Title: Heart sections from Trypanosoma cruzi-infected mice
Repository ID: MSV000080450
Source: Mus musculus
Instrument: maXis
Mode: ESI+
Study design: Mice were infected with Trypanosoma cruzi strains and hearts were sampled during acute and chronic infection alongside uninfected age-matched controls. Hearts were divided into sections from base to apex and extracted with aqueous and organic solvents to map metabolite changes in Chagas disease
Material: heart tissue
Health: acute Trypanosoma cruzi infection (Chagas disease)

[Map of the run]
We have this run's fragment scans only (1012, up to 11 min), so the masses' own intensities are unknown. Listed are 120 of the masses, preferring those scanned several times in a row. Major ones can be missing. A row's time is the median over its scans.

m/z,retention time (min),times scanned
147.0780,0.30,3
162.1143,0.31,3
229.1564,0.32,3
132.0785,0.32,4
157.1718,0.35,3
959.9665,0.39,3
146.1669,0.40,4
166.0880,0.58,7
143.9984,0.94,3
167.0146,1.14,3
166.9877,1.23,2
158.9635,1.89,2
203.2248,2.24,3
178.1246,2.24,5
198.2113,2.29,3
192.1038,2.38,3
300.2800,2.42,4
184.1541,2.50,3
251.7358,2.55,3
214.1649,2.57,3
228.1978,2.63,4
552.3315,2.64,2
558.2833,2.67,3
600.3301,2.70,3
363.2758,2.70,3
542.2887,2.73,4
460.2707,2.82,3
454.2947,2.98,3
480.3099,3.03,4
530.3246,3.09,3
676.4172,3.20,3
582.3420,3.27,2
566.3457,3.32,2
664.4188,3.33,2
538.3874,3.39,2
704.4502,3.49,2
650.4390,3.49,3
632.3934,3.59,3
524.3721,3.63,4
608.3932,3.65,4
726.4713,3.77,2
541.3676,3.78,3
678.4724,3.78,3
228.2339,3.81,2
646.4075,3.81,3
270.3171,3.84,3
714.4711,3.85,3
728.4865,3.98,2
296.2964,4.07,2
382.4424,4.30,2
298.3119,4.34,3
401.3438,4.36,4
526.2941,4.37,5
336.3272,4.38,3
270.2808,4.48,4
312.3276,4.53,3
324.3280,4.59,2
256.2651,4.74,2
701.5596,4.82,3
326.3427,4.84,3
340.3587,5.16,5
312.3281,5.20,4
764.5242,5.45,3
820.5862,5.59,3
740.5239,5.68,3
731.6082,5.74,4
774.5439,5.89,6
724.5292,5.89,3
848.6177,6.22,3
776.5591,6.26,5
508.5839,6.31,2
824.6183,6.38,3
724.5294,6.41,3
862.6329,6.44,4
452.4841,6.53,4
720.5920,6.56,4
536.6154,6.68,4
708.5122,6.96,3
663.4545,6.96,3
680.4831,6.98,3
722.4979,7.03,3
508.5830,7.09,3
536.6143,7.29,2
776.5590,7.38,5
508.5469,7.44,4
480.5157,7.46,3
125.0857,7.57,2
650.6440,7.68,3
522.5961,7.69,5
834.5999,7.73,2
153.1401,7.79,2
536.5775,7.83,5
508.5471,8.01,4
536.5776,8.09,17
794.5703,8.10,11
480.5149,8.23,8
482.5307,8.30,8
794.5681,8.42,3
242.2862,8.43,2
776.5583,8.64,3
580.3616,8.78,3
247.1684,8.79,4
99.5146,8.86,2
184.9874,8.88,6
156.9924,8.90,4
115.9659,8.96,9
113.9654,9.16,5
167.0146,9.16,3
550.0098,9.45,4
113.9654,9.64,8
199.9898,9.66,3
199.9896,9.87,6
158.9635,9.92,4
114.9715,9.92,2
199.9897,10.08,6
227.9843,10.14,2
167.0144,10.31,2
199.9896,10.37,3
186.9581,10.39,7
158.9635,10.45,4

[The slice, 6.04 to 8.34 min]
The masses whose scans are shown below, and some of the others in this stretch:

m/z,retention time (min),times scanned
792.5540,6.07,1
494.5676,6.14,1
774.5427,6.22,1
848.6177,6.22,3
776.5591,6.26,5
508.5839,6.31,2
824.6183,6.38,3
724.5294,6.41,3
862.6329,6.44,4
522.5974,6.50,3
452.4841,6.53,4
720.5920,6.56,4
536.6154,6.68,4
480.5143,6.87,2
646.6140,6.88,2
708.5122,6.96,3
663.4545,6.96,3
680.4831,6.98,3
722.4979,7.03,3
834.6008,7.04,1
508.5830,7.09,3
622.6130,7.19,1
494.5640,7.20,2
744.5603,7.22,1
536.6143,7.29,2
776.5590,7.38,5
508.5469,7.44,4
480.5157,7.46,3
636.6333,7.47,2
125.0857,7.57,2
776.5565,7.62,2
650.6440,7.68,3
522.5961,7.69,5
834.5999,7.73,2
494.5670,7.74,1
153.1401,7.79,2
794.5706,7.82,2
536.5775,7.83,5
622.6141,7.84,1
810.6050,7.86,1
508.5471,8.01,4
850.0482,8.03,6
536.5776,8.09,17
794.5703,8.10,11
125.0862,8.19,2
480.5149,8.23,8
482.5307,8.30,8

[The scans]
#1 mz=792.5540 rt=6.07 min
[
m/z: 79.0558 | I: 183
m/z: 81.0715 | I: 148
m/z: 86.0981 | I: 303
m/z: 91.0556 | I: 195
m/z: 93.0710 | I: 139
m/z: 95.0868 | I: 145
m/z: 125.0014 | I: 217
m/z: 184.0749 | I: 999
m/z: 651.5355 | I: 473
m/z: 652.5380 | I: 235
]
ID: The ion is C45H79NO8P+. Class: Glycerophospholipids. This scan alone may not settle the call.

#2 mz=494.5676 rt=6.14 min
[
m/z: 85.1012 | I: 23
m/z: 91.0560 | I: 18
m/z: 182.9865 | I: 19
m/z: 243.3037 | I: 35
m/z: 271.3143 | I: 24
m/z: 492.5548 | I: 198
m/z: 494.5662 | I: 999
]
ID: Best ion formula, uncertain: C34H72N+.

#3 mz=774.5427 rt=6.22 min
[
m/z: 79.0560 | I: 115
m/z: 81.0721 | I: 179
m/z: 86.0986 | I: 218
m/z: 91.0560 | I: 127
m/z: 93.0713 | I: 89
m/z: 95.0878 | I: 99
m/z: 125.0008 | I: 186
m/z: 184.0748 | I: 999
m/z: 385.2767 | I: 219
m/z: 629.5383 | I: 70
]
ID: The ion is C45H77NO7P+. Class: Glycerophospholipids. This scan alone may not settle the call.

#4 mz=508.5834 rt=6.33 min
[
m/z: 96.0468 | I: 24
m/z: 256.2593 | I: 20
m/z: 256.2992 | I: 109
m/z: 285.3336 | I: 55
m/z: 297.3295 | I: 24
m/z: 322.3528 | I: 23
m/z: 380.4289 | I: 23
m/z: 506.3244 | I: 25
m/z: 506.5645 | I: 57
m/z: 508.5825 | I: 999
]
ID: Best ion formula, uncertain: C35H74N+. This scan alone may not settle the call.

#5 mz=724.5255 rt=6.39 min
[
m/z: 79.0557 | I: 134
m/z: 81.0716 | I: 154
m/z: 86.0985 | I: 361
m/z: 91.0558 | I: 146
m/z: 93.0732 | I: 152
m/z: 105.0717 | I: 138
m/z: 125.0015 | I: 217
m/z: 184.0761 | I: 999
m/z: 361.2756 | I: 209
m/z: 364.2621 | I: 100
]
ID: Best ion formula, uncertain: C41H75NO7P+.

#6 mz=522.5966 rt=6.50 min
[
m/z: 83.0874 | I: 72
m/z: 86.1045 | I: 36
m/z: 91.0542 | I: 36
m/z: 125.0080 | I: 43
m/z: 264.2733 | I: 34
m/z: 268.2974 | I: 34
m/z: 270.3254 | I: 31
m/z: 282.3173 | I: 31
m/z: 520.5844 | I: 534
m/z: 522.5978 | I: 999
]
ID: Best ion formula, uncertain: C36H76N+.

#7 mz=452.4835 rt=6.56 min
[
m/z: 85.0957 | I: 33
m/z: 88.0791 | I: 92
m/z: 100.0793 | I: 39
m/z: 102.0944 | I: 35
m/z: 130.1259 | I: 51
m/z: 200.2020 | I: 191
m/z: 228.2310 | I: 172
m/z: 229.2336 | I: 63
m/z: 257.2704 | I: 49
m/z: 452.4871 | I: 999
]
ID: Tentatively N-hexadecyltetradecanamide, CCCCCCCCCCCCCCCCNC(=O)CCCCCCCCCCCCC or a related isomer (C30H61NO, [M+H]+).

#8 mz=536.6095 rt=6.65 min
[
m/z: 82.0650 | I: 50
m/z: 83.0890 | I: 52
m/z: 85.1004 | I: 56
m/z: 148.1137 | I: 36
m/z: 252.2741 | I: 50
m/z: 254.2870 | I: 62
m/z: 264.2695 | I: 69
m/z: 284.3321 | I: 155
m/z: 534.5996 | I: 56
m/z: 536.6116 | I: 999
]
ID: Best ion formula, uncertain: C37H78N+. This scan alone may not settle the call.

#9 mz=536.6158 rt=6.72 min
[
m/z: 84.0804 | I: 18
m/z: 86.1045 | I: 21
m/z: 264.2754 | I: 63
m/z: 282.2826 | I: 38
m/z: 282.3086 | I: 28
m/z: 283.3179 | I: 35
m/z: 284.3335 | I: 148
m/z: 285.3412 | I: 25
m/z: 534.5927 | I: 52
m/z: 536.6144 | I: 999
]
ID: Best ion formula, uncertain: C37H78N+. This scan alone may not settle the call.

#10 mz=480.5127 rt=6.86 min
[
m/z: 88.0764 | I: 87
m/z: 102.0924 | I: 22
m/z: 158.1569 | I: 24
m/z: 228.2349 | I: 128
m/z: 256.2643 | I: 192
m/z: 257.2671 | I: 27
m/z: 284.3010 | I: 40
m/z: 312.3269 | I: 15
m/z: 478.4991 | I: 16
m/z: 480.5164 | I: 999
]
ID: Ion C32H66NO+, likely [M+H]+ of C32H65NO; structure open. Class: Fatty Acyls.

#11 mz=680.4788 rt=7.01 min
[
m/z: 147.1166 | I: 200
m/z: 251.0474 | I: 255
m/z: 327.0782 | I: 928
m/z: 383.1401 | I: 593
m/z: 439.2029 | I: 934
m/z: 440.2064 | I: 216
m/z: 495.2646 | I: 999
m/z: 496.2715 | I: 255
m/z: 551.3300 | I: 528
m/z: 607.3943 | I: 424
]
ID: Assigned ions: 495.2646 C30H40O4P+, 439.2029 C26H32O4P+, 383.1401 C22H24O4P+. Likely Tris(2,4-di-tert-butylphenyl)phosphate, CC(C)(C)c1ccc(OP(=O)(Oc2ccc(C(C)(C)C)cc2C(C)(C)C)Oc2ccc(C(C)(C)C)cc2C(C)(C)C)c(C(C)(C)C)c1 (C42H63O4P, [M+NH4]+). Class: Organic phosphoric acids and derivatives.
Chance of each structure for C42H63O4P [M+NH4]+:
- Tris(2,4-di-tert-butylphenyl)phosphate, CC(C)(C)c1ccc(OP(=O)(Oc2ccc(C(C)(C)C)cc2C(C)(C)C)Oc2ccc(C(C)(C)C)cc2C(C)(C)C)c(C(C)(C)C)c1 0.71
- not listed 0.29

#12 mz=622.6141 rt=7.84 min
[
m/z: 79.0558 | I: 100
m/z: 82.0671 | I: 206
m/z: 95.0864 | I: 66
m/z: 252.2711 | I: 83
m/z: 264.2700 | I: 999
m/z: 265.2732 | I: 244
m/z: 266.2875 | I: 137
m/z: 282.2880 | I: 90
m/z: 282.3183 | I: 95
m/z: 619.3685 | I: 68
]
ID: Fragments: 282.3183 C19H40N+, 264.2700 C18H34N+, 252.2711 C17H34N+, 95.0864 C7H11+, 79.0558 C6H7+. Ion C40H80NO3+, likely [M+H]+ of C40H79NO3; structure open. Class: Sphingolipids.

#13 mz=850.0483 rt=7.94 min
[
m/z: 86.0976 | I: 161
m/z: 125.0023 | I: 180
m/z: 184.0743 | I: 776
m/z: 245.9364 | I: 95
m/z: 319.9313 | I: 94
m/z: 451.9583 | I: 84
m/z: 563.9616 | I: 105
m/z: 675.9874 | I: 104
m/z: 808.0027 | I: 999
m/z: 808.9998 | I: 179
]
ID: Precursor loses C3H6 to 808.0027. Small ions: 86.0976 C5H12N+.

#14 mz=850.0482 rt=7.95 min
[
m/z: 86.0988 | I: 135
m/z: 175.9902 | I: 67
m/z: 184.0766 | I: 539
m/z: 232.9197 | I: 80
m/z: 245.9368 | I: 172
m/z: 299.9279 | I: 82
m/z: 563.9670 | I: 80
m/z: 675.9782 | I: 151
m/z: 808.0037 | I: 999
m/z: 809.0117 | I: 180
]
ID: Precursor loses C3H6 to 808.0037.

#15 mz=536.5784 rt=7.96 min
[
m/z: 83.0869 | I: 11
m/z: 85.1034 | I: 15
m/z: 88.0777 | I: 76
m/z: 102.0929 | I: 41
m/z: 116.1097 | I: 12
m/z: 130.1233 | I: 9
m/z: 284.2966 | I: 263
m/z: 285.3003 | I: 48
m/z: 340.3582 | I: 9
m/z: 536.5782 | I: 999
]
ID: Tentatively N-octadecyloctadecanamide, CCCCCCCCCCCCCCCCCCNC(=O)CCCCCCCCCCCCCCCCC or a related isomer (C36H73NO, [M+H]+). Class: Fatty Acyls.

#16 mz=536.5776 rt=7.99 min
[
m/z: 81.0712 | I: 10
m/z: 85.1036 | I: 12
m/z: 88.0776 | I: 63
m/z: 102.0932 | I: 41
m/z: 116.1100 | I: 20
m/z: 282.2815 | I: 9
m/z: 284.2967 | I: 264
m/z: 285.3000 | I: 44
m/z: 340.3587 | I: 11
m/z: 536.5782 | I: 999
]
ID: Best ion formula, uncertain: C36H74NO+. This scan alone may not settle the call.
Chance of each structure for C36H73NO [M+H]+:
- N-octadecyloctadecan-1-imine oxide, CCCCCCCCCCCCCCCCCC=[N+]([O-])CCCCCCCCCCCCCCCCCC 0.10
- N-octadecyloctadecanamide, CCCCCCCCCCCCCCCCCCNC(=O)CCCCCCCCCCCCCCCCC 0.07
- 16-methyl-N-(16-methylheptadecyl)heptadecanamide, CC(C)CCCCCCCCCCCCCCCNC(=O)CCCCCCCCCCCCCCC(C)C 0.03
- not listed 0.80

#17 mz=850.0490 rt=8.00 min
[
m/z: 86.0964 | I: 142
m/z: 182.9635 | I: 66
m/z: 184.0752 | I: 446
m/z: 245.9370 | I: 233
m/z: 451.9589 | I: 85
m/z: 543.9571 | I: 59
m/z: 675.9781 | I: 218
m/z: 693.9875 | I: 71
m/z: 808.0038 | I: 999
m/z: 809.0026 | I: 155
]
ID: Precursor loses C3H6 to 808.0038. Small ions: 86.0964 C5H12N+.

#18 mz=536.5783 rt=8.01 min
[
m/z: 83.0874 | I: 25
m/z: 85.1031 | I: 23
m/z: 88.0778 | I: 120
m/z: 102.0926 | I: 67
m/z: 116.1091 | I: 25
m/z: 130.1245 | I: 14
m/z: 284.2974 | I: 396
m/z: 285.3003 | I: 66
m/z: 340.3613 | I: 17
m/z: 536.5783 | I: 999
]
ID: Tentatively N-octadecyloctadecanamide, CCCCCCCCCCCCCCCCCCNC(=O)CCCCCCCCCCCCCCCCC or a related isomer (C36H73NO, [M+H]+). Class: Fatty Acyls.

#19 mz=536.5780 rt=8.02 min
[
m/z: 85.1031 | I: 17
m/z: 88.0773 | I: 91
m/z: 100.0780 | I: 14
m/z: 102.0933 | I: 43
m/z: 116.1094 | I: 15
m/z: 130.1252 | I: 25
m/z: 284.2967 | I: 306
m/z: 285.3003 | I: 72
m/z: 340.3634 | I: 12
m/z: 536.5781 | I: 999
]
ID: Tentatively N-octadecyloctadecanamide, CCCCCCCCCCCCCCCCCCNC(=O)CCCCCCCCCCCCCCCCC or a related isomer (C36H73NO, [M+H]+). Class: Fatty Acyls.

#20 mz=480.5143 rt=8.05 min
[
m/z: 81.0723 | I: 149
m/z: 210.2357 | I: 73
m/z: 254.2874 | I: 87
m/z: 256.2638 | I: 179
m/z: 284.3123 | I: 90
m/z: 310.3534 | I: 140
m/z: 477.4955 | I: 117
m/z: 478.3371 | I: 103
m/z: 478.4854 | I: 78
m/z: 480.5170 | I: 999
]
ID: Best ion formula, uncertain: C32H66NO+. This scan alone may not settle the call.

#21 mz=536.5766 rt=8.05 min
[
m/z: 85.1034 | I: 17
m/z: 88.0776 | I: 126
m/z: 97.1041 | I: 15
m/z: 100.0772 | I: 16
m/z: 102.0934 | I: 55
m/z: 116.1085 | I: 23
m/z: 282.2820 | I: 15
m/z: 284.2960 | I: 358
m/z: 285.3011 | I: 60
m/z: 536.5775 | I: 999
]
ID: Tentatively N-octadecyloctadecanamide, CCCCCCCCCCCCCCCCCCNC(=O)CCCCCCCCCCCCCCCCC or a related isomer (C36H73NO, [M+H]+). Class: Fatty Acyls.

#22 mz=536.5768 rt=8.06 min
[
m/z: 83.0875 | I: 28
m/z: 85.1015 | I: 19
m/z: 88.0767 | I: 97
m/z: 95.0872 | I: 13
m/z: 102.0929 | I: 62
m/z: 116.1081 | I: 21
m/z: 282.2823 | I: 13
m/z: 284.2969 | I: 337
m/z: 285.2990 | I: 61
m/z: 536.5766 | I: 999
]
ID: Tentatively N-octadecyloctadecanamide, CCCCCCCCCCCCCCCCCCNC(=O)CCCCCCCCCCCCCCCCC or a related isomer (C36H73NO, [M+H]+). Class: Fatty Acyls.

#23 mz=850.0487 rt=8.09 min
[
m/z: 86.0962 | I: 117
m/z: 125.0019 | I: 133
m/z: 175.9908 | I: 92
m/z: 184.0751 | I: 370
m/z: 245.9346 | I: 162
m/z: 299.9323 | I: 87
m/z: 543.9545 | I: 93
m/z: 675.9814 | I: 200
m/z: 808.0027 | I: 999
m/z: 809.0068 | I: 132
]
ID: Precursor loses C3H6 to 808.0027. Small ions: 86.0962 C5H12N+.

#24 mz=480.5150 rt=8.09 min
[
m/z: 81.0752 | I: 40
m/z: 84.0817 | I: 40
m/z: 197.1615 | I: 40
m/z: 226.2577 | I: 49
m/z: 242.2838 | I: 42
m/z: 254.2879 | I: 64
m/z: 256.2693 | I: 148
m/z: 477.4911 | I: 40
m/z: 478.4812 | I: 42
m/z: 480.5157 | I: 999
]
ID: Best ion formula, uncertain: C32H66NO+.

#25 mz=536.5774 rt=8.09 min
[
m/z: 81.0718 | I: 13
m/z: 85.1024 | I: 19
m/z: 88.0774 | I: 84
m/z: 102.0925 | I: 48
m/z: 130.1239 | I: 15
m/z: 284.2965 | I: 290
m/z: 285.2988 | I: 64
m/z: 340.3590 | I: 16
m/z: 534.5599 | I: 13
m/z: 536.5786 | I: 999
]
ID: Tentatively N-octadecyloctadecanamide, CCCCCCCCCCCCCCCCCCNC(=O)CCCCCCCCCCCCCCCCC or a related isomer (C36H73NO, [M+H]+). Class: Fatty Acyls.

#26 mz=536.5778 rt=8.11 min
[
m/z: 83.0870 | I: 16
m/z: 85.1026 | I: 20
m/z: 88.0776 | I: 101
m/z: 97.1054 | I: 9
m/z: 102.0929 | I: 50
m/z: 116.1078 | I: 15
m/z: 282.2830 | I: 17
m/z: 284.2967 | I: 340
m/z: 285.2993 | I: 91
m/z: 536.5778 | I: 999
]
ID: Assigned ions: 284.2967 C18H38NO+, 116.1078 C6H14NO+, 102.0929 C5H12NO+, 85.1026 C6H13+, 83.0870 C6H11+. Tentatively N-octadecyloctadecanamide, CCCCCCCCCCCCCCCCCCNC(=O)CCCCCCCCCCCCCCCCC or a related isomer (C36H73NO, [M+H]+). Class: Fatty Acyls.

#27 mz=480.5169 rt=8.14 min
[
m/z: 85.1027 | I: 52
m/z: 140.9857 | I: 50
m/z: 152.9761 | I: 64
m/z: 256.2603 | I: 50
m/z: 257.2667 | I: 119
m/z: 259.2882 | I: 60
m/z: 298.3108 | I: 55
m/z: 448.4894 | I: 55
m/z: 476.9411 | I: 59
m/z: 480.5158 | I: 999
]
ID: Best ion formula, uncertain: C32H66NO+. This scan alone may not settle the call.

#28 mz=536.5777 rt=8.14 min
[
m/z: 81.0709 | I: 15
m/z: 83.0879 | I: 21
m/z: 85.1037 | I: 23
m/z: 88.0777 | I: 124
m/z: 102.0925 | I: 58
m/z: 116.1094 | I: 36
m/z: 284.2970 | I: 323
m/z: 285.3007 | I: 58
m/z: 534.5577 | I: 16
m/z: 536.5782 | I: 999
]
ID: Tentatively N-octadecyloctadecanamide, CCCCCCCCCCCCCCCCCCNC(=O)CCCCCCCCCCCCCCCCC or a related isomer (C36H73NO, [M+H]+). Class: Fatty Acyls.

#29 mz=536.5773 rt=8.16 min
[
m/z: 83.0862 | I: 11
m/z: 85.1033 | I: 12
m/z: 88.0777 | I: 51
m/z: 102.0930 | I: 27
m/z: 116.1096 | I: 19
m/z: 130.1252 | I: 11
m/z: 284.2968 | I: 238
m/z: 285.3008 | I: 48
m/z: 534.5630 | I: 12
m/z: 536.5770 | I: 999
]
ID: Fragment formulas: 284.2968 C18H38NO+, 102.0930 C5H12NO+, 83.0862 C6H11+. Tentatively N-octadecyloctadecanamide, CCCCCCCCCCCCCCCCCCNC(=O)CCCCCCCCCCCCCCCCC or a related isomer (C36H73NO, [M+H]+). Class: Fatty Acyls.

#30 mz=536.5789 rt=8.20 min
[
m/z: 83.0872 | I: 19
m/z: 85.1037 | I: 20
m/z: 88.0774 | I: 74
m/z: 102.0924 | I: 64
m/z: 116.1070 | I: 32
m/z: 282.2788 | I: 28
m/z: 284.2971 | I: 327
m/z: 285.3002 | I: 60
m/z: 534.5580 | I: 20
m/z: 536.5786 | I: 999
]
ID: Fragment formulas: 284.2971 C18H38NO+, 88.0774 C4H10NO+. Tentatively N-octadecyloctadecanamide, CCCCCCCCCCCCCCCCCCNC(=O)CCCCCCCCCCCCCCCCC or a related isomer (C36H73NO, [M+H]+). Class: Fatty Acyls.

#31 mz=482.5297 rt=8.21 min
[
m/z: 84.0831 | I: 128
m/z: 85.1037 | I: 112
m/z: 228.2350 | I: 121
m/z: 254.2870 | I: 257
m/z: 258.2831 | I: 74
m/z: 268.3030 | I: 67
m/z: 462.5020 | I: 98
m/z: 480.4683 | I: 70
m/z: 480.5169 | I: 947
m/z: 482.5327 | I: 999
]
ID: The ion is C32H68NO+. This scan alone may not settle the call.

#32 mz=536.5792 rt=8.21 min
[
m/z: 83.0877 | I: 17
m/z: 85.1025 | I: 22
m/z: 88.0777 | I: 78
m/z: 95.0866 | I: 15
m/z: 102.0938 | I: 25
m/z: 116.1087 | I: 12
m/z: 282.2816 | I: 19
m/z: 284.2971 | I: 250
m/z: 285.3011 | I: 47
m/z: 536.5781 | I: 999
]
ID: Tentatively N-octadecyloctadecanamide, CCCCCCCCCCCCCCCCCCNC(=O)CCCCCCCCCCCCCCCCC or a related isomer (C36H73NO, [M+H]+). Class: Fatty Acyls.

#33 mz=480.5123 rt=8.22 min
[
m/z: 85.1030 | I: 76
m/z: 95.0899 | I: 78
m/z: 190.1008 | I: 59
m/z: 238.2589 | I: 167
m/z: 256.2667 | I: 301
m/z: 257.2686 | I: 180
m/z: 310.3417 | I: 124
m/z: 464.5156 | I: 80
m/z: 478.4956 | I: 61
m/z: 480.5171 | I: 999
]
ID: Best ion formula, uncertain: C32H66NO+.

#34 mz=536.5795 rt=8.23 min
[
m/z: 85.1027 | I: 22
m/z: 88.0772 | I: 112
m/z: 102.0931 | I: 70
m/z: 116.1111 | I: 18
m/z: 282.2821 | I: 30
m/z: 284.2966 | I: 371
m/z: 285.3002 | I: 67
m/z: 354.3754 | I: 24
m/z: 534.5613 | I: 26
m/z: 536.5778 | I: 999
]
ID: Tentatively N-octadecyloctadecanamide, CCCCCCCCCCCCCCCCCCNC(=O)CCCCCCCCCCCCCCCCC or a related isomer (C36H73NO, [M+H]+). Class: Fatty Acyls.

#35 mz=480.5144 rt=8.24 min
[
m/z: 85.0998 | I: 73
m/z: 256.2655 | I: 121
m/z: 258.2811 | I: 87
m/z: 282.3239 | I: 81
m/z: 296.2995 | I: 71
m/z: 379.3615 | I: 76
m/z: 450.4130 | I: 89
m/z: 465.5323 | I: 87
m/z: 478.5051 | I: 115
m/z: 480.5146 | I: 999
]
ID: Best ion formula, uncertain: C32H66NO+.

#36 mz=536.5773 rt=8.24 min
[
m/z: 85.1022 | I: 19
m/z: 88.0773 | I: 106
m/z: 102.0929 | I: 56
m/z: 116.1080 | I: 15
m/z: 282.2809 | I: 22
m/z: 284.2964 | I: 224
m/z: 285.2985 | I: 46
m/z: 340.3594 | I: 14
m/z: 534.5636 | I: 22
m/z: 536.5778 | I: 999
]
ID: Tentatively N-octadecyloctadecanamide, CCCCCCCCCCCCCCCCCCNC(=O)CCCCCCCCCCCCCCCCC or a related isomer (C36H73NO, [M+H]+). Class: Fatty Acyls.

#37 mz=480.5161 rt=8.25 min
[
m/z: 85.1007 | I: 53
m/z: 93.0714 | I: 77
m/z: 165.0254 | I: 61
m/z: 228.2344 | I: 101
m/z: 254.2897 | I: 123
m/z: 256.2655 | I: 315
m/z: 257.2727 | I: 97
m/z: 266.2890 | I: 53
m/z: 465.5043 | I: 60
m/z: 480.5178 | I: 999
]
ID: Ion C32H66NO+, likely [M+H]+ of C32H65NO; structure open.
Chance of each structure for C32H65NO [M+H]+:
- N-hexadecylhexadecanamide, CCCCCCCCCCCCCCCCNC(=O)CCCCCCCCCCCCCCC 0.44
- N-octadecyltetradecanamide, CCCCCCCCCCCCCCCCCCNC(=O)CCCCCCCCCCCCC 0.20
- not listed 0.36

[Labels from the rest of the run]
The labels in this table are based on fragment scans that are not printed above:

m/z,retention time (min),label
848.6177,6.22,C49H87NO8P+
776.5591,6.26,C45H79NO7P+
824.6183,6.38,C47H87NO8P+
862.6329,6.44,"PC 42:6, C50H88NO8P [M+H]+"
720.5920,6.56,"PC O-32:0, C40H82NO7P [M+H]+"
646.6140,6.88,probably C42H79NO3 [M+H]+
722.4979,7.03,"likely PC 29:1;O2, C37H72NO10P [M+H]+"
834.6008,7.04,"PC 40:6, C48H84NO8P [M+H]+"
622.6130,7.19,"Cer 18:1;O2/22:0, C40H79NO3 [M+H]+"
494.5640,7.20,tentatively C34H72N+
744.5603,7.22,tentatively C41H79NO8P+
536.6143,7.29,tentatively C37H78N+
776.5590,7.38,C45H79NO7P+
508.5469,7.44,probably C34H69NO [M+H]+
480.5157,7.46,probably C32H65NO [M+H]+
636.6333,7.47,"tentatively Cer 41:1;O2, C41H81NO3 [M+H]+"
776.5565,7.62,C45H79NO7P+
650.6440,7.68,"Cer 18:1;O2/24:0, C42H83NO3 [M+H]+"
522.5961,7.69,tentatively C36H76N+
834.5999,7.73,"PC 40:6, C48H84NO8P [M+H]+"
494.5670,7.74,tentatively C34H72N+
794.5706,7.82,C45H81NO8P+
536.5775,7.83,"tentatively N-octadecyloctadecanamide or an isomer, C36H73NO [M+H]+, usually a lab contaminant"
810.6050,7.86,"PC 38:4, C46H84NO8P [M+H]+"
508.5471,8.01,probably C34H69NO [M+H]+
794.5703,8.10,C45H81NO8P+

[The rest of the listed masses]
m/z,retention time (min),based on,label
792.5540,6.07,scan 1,probably C45H79NO8P+
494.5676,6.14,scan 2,tentatively C34H72N+
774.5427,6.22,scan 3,probably C45H77NO7P+
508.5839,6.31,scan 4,tentatively C35H74N+
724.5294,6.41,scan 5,tentatively C41H75NO7P+
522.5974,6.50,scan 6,tentatively C36H76N+
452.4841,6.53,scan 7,"tentatively N-hexadecyltetradecanamide or an isomer, C30H61NO [M+H]+"
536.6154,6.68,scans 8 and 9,tentatively C37H78N+
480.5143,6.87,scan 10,probably C32H65NO [M+H]+
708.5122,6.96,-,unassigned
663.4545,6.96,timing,"probably [M+H]+ of the molecule that gives 680.4831 (likely Tris(2,4-di-tert-butylphenyl)phosphate), usually a lab contaminant"
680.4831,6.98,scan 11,"likely Tris(2,4-di-tert-butylphenyl)phosphate, C42H63O4P [M+NH4]+, usually a lab contaminant"
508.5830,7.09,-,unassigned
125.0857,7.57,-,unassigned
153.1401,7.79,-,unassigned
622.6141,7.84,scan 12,probably C40H79NO3 [M+H]+
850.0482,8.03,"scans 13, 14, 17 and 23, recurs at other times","unassigned (perhaps background, or a peak's tail)"
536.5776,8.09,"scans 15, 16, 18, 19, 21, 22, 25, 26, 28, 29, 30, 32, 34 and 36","tentatively N-octadecyloctadecanamide or an isomer, C36H73NO [M+H]+, usually a lab contaminant"
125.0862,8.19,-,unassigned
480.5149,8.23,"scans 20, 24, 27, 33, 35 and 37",probably C32H65NO [M+H]+
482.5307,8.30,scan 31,probably C32H68NO+

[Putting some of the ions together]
- At 6.98 min, 2 masses probably come from one molecule, likely Tris(2,4-di-tert-butylphenyl)phosphate (C42H63O4P), usually a lab contaminant: 680.4831 [M+NH4]+ and 663.4545 [M+H]+.